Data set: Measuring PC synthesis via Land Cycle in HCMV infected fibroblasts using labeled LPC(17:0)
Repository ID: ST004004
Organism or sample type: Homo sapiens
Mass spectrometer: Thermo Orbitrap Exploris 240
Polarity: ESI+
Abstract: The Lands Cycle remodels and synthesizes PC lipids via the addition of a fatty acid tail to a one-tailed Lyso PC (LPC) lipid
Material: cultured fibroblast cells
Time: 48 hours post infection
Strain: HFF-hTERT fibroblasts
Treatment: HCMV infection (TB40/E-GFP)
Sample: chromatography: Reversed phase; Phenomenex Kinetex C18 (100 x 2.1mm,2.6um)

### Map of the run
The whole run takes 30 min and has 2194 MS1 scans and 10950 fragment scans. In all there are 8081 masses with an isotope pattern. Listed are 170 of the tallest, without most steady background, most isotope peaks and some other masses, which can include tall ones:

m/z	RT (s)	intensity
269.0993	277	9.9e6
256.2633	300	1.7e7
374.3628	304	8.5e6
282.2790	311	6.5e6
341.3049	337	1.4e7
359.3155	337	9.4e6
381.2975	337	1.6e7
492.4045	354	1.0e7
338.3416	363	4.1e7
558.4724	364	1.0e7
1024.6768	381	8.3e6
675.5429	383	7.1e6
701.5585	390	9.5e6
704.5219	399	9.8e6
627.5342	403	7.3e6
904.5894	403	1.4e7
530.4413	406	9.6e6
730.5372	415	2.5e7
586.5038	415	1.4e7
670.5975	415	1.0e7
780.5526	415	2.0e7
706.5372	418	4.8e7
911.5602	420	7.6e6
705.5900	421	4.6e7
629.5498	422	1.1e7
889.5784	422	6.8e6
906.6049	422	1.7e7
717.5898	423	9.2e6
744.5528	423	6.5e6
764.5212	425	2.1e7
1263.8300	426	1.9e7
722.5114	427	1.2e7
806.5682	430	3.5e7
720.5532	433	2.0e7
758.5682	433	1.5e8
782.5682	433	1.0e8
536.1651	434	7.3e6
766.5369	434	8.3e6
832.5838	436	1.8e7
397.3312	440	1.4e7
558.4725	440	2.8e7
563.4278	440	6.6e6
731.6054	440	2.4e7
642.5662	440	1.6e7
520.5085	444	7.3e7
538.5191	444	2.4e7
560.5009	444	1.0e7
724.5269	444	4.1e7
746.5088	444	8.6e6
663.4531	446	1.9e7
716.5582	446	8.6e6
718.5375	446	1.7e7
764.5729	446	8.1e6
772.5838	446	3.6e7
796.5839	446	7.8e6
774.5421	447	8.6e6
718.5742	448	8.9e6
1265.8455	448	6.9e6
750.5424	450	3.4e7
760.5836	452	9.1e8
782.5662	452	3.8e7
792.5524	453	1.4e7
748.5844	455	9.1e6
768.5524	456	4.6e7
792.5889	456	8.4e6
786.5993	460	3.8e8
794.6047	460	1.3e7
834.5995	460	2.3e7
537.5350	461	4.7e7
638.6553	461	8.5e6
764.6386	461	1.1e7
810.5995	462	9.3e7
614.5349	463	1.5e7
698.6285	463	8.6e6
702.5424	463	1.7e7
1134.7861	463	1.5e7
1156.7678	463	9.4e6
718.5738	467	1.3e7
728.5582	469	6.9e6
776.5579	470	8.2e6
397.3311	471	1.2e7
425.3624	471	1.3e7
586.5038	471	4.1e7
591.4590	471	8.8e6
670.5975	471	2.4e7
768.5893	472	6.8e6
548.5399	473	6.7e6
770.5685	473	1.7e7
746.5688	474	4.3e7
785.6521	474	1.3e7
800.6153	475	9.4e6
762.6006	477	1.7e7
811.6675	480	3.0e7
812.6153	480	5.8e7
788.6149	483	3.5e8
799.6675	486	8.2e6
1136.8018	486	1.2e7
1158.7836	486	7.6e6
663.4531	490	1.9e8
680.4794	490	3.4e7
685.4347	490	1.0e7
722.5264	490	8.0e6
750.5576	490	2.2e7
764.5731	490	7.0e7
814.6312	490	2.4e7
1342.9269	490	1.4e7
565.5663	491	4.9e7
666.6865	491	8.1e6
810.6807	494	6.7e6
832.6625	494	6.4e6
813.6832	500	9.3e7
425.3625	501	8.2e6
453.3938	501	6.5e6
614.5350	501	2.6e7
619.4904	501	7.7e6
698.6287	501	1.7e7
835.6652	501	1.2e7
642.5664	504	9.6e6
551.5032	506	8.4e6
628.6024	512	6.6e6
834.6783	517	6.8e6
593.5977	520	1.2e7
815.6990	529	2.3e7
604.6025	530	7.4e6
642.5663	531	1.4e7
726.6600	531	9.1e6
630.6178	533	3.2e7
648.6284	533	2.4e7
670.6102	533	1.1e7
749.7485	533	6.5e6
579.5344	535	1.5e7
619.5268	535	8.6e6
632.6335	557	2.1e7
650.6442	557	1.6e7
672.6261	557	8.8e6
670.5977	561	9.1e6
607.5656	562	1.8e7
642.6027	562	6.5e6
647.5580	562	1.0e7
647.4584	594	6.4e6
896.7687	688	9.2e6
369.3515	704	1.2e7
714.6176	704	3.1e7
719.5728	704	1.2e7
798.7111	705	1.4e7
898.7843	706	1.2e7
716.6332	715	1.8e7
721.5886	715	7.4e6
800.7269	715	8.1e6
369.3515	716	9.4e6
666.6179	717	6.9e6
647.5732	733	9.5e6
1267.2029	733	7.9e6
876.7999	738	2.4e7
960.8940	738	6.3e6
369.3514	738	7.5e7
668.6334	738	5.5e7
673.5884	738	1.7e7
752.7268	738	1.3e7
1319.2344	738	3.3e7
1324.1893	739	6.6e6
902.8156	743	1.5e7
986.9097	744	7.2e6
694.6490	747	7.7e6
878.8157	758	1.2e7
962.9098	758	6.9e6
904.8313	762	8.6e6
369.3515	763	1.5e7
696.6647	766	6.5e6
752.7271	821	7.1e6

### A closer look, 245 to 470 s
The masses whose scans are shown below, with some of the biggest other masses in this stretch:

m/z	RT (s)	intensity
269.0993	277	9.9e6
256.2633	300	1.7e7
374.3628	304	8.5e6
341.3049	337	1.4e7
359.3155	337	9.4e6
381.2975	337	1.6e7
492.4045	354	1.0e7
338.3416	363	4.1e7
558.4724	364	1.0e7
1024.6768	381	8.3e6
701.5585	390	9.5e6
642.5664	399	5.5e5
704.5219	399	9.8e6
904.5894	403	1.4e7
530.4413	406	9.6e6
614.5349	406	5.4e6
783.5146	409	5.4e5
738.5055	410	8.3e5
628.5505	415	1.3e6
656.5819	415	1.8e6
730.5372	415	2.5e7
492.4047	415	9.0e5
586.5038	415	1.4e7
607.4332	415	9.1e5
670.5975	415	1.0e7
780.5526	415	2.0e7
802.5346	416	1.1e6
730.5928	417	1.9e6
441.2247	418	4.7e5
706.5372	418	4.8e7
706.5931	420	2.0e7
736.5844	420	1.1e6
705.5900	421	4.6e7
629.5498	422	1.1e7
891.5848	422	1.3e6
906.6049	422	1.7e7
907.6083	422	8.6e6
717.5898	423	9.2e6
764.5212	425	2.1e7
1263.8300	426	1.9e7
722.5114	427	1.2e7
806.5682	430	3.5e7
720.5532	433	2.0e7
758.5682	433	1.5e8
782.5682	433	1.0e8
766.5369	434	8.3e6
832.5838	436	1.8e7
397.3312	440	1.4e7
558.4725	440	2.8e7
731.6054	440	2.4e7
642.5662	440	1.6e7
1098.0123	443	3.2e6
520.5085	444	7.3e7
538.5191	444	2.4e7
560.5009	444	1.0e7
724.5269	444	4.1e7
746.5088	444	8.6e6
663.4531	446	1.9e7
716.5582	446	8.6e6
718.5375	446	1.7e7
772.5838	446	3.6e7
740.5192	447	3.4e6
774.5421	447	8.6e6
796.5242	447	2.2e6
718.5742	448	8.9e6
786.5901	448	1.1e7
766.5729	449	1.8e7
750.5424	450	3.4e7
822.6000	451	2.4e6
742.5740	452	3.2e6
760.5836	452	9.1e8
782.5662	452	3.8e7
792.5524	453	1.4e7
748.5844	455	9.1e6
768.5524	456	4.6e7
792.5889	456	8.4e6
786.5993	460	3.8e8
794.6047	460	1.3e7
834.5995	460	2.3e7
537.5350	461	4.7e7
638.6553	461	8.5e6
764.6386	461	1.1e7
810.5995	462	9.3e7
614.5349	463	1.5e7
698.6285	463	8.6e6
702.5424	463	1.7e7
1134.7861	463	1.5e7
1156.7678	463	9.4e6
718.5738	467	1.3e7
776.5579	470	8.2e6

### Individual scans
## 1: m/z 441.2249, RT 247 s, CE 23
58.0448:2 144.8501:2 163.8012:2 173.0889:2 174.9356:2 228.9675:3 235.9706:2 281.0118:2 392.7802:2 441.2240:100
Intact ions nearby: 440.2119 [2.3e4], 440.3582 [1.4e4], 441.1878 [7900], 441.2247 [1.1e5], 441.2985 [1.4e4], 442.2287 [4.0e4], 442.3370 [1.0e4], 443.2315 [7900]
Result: Ion formula probably C24H34NaO6+. Another ion of the same compound would help confirm this.

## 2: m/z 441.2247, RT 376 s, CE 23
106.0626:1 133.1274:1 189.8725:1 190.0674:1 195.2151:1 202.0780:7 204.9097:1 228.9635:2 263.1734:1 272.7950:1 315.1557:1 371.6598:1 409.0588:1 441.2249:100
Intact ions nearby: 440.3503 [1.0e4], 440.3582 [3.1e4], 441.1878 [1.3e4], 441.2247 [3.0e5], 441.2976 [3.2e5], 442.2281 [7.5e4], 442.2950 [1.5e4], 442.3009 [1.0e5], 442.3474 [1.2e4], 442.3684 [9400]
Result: Ion formula probably C24H34NaO6+. A better scan would help confirm this. The spectrum may be mixed.

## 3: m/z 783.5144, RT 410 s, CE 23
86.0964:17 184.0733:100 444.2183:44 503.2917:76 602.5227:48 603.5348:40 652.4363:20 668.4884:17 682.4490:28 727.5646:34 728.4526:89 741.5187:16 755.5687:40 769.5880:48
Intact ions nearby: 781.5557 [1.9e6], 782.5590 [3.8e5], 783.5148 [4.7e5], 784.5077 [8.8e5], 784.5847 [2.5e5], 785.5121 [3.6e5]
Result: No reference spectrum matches. No formula scored well.

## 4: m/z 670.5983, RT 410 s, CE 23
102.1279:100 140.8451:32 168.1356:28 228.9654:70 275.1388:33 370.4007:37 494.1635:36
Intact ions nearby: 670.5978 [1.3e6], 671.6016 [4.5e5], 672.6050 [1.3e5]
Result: Ion formula probably C40H80NO6+. A better scan would help confirm this.

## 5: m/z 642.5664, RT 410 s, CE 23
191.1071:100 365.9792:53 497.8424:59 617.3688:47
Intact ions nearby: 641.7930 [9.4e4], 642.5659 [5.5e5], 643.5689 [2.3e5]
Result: Ion formula probably C38H76NO6+. A better scan would help confirm this.

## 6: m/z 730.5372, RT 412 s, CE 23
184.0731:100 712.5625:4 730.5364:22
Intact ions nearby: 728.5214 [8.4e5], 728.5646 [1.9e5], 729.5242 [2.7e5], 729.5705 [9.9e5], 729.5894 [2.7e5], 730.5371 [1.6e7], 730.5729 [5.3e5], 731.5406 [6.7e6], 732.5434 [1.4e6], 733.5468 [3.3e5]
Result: Ion C40H77NO8P+, likely [M+H]+ of C40H76NO8P; structure open. (p = 0.90).
Assigned peaks: 184.0731 C5H15NO4P+ | 730.5364 C40H77NO8P+ (precursor)

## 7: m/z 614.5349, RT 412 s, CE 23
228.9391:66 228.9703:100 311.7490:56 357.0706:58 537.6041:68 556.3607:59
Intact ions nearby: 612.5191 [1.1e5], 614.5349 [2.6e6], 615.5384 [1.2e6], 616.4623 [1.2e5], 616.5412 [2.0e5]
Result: Likely inorganic or metal-containing ion. (p = 0.65)

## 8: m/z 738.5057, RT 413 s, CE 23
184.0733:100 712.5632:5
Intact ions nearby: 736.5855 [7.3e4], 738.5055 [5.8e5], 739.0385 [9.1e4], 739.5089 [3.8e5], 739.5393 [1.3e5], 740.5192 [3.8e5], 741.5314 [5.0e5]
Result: Ion formula probably C41H73NO8P+. (p = 0.81).
Assigned peaks: 184.0733 C5H15NO4P+

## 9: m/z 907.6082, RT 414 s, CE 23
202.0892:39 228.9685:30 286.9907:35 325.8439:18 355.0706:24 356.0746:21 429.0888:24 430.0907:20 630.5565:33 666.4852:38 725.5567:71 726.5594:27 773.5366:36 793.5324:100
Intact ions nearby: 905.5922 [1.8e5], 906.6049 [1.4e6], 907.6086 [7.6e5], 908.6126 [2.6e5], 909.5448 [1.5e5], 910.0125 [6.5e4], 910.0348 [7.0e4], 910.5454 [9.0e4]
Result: Ion formula C47H89NO13P+; adduct and structure open. What was isolated is the M+1 isotope of that ion.

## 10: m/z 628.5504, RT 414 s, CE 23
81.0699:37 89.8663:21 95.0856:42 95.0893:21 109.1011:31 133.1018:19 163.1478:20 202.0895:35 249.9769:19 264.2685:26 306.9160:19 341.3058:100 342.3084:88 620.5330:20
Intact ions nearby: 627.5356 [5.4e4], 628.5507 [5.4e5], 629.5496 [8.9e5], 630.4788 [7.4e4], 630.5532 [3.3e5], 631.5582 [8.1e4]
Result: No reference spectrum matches. No formula scored well.

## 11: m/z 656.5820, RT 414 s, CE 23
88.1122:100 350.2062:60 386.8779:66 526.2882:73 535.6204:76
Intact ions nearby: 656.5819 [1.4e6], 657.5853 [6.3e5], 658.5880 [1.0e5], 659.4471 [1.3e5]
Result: Ion formula probably C39H78NO6+. A better scan would help confirm this.

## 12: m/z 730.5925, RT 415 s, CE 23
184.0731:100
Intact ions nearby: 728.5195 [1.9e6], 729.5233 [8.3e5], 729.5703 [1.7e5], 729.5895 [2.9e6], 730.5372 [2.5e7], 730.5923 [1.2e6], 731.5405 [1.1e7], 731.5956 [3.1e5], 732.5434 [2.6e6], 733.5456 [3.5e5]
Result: Lipid SM 36:2;O2 (C41H81N2O6P, [M+H]+); chains and positions are not fixed. What was isolated is the M+1 isotope of that ion. (p = 0.93) The spectrum may be mixed.

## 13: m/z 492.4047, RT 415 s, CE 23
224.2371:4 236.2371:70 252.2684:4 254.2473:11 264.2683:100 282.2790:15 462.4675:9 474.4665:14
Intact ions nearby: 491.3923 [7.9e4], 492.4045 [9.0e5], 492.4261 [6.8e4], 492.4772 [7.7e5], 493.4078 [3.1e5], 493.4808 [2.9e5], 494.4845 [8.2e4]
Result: Ion formula probably C30H54NO4+. (p = 0.57).
Assigned peaks: 236.2371 C16H30N+ | 252.2684 C17H34N+ | 254.2473 C16H32NO+ | 264.2683 C18H34N+ | 282.2790 C18H36NO+

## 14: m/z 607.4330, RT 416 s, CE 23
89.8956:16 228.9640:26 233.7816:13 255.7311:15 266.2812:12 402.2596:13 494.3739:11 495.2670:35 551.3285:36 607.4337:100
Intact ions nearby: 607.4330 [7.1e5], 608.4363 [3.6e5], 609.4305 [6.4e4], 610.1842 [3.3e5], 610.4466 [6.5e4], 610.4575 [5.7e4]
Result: Ion formula C34H64KO6+; adduct and structure open. Another ion of the same compound would help confirm this. Much of the strong signal is not assigned to this ion.

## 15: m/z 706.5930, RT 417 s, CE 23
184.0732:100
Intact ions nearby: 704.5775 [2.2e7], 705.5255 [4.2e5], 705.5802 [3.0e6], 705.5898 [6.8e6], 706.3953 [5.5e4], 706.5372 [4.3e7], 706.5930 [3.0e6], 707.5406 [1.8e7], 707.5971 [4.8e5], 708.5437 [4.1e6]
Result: Lipid SM 34:0;O2 (C39H81N2O6P, [M+H]+); chains and positions are not fixed. What was isolated is the M+1 isotope of that ion. (p = 0.91) The spectrum may be mixed.

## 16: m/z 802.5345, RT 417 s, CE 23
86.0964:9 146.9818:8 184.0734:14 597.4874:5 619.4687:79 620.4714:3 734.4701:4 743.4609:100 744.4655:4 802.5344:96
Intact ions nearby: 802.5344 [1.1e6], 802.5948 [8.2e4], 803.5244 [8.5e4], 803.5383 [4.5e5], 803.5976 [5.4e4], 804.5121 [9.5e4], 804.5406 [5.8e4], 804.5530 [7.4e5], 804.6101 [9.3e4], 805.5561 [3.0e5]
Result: Likely the lipid PC 36:5 (C44H78NO8P, [M+Na]+). (p = 0.85).
Assigned peaks: 86.0964 C5H12N+ | 146.9818 C2H5NaO4P+ | 597.4874 C39H65O4+ | 743.4609 C41H69NaO8P+ (C3H9N lost) | 802.5344 C44H78NNaO8P+ (precursor)

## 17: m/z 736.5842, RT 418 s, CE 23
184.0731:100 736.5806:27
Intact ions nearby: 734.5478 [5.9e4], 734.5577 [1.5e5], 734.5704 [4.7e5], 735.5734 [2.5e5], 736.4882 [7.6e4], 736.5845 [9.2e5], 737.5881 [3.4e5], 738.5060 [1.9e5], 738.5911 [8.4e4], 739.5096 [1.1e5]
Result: Tentatively the lipid PC O-32:0;O (C40H82NO8P, [M+H]+). (p = 0.82).
Assigned peaks: 184.0731 C5H15NO4P+ | 736.5806 C40H83NO8P+ (precursor)

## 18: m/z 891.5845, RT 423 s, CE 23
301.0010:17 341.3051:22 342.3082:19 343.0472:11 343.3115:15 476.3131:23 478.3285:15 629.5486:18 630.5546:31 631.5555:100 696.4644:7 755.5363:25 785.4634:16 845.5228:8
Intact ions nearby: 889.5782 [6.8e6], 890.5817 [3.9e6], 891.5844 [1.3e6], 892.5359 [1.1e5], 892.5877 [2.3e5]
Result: Likely the lipid PI 38:3 (C47H85O13P, [M+H]+). What was isolated is the M+2 isotope of that ion. (p = 0.71)

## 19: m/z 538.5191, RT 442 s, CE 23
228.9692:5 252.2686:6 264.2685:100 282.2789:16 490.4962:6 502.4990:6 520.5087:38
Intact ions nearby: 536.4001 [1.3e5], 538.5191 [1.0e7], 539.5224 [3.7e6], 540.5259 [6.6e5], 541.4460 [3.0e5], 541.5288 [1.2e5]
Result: Fragments are those of a ceramide. Mass fits Cer 18:1;O2/16:0, C34H67NO3, as [M+H]+. Double-bond positions are not determined.
Assigned peaks: 252.2686 C17H34N+ | 264.2685 C18H34N+ | 282.2789 C18H36NO+ | 502.4990 C34H64NO+ (2 H2O lost) | 520.5087 C34H66NO2+ (H2O lost)

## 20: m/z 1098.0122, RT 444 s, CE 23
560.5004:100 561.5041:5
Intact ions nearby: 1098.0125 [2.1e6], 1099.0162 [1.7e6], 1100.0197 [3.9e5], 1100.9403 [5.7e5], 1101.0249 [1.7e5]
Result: Appears at about the same time as scan 19, and together they fit one molecule, C34H67NO3, as [M+H]+ there and [2M+Na]+ here. So this ion is probably C68H134N2NaO6+.

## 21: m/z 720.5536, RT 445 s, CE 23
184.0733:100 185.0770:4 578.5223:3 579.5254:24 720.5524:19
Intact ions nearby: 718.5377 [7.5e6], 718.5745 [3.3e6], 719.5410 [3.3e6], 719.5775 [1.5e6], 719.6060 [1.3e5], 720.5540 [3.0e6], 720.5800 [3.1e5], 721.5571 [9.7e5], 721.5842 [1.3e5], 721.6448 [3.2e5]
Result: Lipid: PC 31:0 (C39H78NO8P, [M+H]+).
Assigned peaks: 184.0733 C5H15NO4P+ | 720.5524 C39H79NO8P+ (precursor)

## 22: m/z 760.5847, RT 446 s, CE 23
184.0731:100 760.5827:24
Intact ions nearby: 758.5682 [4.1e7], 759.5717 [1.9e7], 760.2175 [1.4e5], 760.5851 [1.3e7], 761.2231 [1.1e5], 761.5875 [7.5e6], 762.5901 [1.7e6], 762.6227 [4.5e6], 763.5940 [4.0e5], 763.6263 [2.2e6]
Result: Ion C42H83NO8P+, likely [M+H]+ of C42H82NO8P; structure open. (p = 0.95).
Assigned peaks: 184.0731 C5H15NO4P+ | 760.5827 C42H83NO8P+ (precursor)

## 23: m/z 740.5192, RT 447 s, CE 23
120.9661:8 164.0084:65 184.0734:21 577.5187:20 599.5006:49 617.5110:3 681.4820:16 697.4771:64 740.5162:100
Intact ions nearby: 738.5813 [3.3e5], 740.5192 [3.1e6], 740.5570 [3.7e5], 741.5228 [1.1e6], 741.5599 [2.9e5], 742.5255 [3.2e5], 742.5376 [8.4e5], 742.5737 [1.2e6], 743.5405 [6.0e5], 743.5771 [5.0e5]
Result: Ion formula C39H76NNaO8P+; adduct and structure open. (p = 0.97). Likely class: Glycerophospholipids. Another ion of the same compound would help confirm this.
Assigned peaks: 164.0084 C2H8NNaO4P+ | 577.5187 C37H69O4+ | 599.5006 C37H68NaO4+ | 617.5110 C37H70NaO5+ | 681.4820 C37H71NaO7P+ (C2H5NO lost) | 697.4771 C37H71NaO8P+ (C2H5N lost) | 740.5162 C39H76NNaO8P+ (precursor)

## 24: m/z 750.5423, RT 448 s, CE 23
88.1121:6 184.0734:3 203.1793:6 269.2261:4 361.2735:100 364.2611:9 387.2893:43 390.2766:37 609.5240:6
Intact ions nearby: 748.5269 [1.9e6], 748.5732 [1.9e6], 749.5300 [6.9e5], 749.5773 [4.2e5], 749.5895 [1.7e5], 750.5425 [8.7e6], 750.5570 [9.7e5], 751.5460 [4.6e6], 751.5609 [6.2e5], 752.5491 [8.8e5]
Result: Ion C43H77NO7P+, likely [M+H]+ of C43H76NO7P; structure open. (p = 0.96). Likely class: Glycerophospholipids.
Assigned peaks: 88.1121 C5H14N+ | 203.1793 C15H23+ | 269.2261 C20H29+ | 361.2735 C23H37O3+ | 364.2611 C18H39NO4P+ | 387.2893 C25H39O3+ | 390.2766 C20H41NO4P+ | 609.5240 C41H69O3+

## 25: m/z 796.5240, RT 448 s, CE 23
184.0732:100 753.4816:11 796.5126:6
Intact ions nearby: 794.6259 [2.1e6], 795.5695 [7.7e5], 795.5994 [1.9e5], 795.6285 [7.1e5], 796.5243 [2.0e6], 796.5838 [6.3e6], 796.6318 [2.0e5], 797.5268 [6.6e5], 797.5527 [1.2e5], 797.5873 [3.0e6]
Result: Ion formula C45H76NNaO7P+; adduct and structure open. Another ion of the same compound would help confirm this. (p = 0.98).
Assigned peaks: 753.4816 C43H71NaO7P+ (C2H5N lost)

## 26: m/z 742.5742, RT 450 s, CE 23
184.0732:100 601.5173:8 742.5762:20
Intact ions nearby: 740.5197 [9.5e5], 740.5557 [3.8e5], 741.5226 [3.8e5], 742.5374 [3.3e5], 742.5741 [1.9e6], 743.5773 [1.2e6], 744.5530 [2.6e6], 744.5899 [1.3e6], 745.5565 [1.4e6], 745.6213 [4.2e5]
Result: Ion C42H81NO7P+, likely [M+H]+ of C42H80NO7P; structure open. (p = 0.96).
Assigned peaks: 184.0732 C5H15NO4P+ | 601.5173 C39H69O4+ | 742.5762 C42H81NO7P+ (precursor)

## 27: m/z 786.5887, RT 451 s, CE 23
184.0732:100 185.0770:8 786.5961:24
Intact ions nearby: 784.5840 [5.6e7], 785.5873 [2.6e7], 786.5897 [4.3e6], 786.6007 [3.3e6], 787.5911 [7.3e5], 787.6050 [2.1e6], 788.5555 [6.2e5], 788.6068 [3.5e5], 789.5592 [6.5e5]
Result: Likely the lipid PC 36:3 (C44H82NO8P, [M+H]+). What was isolated is the M+2 isotope of that ion. (p = 0.81)

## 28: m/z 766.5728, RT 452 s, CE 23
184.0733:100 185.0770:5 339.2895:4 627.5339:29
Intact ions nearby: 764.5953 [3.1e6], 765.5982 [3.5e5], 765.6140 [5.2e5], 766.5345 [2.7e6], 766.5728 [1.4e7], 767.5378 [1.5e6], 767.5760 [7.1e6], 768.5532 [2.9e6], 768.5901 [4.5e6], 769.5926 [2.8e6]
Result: ether phosphatidylcholine; PC O-36:5; C44H80NO7P; [M+H]+. Sum composition; the individual chains are not resolved.
Assigned peaks: 184.0733 C5H15NO4P+ | 627.5339 C41H71O4+

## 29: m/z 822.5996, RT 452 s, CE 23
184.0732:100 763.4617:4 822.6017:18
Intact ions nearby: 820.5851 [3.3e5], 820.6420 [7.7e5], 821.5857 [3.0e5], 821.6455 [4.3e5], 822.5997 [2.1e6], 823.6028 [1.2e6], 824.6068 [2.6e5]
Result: Ion formula probably C47H85NO8P+.
Assigned peaks: 184.0732 C5H15NO4P+ | 822.6017 C47H85NO8P+ (precursor)

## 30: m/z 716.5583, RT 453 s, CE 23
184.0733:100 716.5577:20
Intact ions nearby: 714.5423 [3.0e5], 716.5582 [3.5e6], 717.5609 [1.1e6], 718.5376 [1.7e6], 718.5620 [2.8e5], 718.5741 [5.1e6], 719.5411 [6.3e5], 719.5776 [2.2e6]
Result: Ion C40H79NO7P+, likely [M+H]+ of C40H78NO7P; structure open. (p = 0.98).
Assigned peaks: 184.0733 C5H15NO4P+ | 716.5577 C40H79NO7P+ (precursor)

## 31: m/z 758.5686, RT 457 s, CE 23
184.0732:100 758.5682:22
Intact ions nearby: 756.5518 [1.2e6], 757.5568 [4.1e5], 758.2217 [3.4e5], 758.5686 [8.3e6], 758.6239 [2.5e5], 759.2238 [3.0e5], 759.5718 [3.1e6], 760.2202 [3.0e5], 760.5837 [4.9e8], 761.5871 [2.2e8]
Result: Ion C42H81NO8P+, likely [M+H]+ of C42H80NO8P; structure open. (p = 0.97).
Assigned peaks: 184.0732 C5H15NO4P+ | 758.5682 C42H81NO8P+ (precursor)

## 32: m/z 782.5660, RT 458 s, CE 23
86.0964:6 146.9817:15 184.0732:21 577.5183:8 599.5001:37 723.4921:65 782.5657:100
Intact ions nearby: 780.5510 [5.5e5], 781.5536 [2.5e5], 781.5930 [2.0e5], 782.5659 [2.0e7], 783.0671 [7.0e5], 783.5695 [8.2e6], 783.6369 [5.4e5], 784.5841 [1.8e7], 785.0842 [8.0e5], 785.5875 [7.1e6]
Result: Elutes with scan 22, and the two masses fit one molecule, C42H82NO8P, as [M+H]+ there and [M+Na]+ here. The ion is then C42H82NNaO8P+.
Assigned peaks: 86.0964 C5H12N+ | 146.9817 C2H5NaO4P+ | 577.5183 C37H69O4+ | 599.5001 C37H68NaO4+ | 723.4921 C39H73NaO8P+ (C3H9N lost) | 782.5657 C42H82NNaO8P+ (precursor)

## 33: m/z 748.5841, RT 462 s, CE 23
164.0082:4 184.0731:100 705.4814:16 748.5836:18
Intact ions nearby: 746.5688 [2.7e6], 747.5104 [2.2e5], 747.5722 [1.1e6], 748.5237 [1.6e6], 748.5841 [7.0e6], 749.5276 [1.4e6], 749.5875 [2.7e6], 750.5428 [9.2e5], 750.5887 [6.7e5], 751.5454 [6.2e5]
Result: PC 33:0, C41H82NO8P, [M+H]+; phosphatidylcholine by its class-specific fragments.
Assigned peaks: 184.0731 C5H15NO4P+ | 748.5836 C41H83NO8P+ (precursor)

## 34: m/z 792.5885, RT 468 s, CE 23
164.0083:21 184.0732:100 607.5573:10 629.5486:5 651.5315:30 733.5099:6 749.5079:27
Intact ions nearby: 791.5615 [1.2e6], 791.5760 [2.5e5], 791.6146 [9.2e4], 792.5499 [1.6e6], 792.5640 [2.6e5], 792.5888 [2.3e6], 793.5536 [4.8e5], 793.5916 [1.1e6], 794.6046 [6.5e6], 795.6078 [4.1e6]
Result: Lipid: PC O-38:6 (C46H82NO7P, [M+H]+).
Assigned peaks: 184.0732 C5H15NO4P+ | 629.5486 C41H73O4+ | 651.5315 C36H76O7P+

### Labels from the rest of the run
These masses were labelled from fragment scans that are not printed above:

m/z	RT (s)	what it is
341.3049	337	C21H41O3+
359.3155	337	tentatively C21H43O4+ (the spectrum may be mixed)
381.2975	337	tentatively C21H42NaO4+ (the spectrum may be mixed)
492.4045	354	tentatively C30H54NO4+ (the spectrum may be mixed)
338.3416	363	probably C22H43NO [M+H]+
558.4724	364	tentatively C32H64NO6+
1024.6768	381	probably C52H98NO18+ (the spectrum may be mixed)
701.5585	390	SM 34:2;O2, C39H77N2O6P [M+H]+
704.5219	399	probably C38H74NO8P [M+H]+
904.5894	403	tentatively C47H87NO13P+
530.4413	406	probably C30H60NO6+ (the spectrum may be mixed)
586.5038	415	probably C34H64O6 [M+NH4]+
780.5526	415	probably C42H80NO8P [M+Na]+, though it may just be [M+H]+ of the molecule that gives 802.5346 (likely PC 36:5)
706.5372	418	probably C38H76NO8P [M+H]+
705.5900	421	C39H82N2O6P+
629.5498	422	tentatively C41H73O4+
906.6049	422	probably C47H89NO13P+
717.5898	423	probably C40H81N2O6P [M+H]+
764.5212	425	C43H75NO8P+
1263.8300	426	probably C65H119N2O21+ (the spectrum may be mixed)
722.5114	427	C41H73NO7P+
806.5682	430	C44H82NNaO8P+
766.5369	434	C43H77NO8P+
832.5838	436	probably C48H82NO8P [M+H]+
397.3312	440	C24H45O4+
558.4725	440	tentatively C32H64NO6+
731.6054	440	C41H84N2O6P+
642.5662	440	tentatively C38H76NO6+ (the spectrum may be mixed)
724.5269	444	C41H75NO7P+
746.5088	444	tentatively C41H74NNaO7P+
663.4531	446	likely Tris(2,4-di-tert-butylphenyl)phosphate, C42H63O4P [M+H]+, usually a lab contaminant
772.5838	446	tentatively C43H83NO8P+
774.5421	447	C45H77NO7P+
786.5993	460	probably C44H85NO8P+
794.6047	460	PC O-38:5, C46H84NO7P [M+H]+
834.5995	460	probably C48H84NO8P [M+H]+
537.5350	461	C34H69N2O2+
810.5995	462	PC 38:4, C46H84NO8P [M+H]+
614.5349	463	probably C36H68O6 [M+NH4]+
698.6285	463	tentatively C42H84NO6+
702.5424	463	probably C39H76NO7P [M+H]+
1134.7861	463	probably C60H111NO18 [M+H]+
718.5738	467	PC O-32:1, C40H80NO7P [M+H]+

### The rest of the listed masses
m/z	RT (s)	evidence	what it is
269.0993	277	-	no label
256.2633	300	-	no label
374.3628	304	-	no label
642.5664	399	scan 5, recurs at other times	tentatively C38H76NO6+ (perhaps background, or a peak's tail)
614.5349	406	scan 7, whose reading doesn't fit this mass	no label
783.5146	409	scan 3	no label
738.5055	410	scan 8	tentatively C41H73NO8P+
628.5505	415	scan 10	no label
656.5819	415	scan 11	tentatively C39H78NO6+
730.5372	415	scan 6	probably C40H76NO8P [M+H]+
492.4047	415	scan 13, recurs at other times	tentatively C30H54NO4+ (perhaps background, or a peak's tail)
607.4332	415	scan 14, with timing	probably [M+K]+ of the molecule that gives 586.5038 (C34H64O6)
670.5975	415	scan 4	tentatively C40H80NO6+
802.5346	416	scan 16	likely PC 36:5, C44H78NO8P [M+Na]+
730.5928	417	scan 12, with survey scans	probably an isotope peak of 729.5897
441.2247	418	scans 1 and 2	tentatively C24H34NaO6+
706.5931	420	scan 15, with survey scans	probably an isotope peak of 705.5900
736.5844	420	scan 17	tentatively PC O-32:0;O, C40H82NO8P [M+H]+
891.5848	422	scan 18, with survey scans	probably an isotope peak of 889.5784
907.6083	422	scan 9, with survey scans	probably an isotope peak of 906.6049
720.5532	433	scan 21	PC 31:0, C39H78NO8P [M+H]+
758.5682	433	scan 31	probably C42H80NO8P [M+H]+
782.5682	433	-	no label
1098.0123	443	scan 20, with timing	probably [2M+Na]+ of the molecule that gives 538.5191 (Cer 18:1;O2/16:0)
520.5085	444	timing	probably [M+H-H2O]+ of the molecule that gives 538.5191 (Cer 18:1;O2/16:0)
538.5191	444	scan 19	Cer 18:1;O2/16:0, C34H67NO3 [M+H]+
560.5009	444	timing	probably [M+Na]+ of the molecule that gives 538.5191 (Cer 18:1;O2/16:0)
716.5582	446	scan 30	probably C40H78NO7P [M+H]+
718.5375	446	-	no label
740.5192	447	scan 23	probably C39H76NNaO8P+
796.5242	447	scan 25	probably C45H76NNaO7P+
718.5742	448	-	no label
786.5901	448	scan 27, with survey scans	probably an isotope peak of 784.5840
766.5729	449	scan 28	PC O-36:5, C44H80NO7P [M+H]+
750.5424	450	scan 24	probably C43H76NO7P [M+H]+
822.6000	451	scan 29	tentatively C47H85NO8P+
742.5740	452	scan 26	probably C42H80NO7P [M+H]+
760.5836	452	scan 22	probably C42H82NO8P [M+H]+
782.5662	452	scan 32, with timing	probably [M+Na]+ of the molecule that gives 760.5836 (C42H82NO8P)
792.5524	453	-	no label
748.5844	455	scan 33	PC 33:0, C41H82NO8P [M+H]+
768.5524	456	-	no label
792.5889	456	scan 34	PC O-38:6, C46H82NO7P [M+H]+
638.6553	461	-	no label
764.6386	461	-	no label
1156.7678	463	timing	probably [M+Na]+ of the molecule that gives 1134.7861 (C60H111NO18)
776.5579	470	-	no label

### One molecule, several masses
- At 415 s, 2 masses probably come from one molecule, C34H64O6: 586.5038 [M+NH4]+ and 607.4332 [M+K]+.
- At 444 s, 4 masses probably come from one molecule, Cer 18:1;O2/16:0 (C34H67NO3): 538.5191 [M+H]+, 560.5009 [M+Na]+, 520.5085 [M+H-H2O]+ and 1098.0123 [2M+Na]+.
- At 452 s, 2 masses probably come from one molecule, C42H82NO8P: 760.5836 [M+H]+ and 782.5662 [M+Na]+.
- At 463 s, 2 masses probably come from one molecule, C60H111NO18: 1134.7861 [M+H]+ and 1156.7678 [M+Na]+.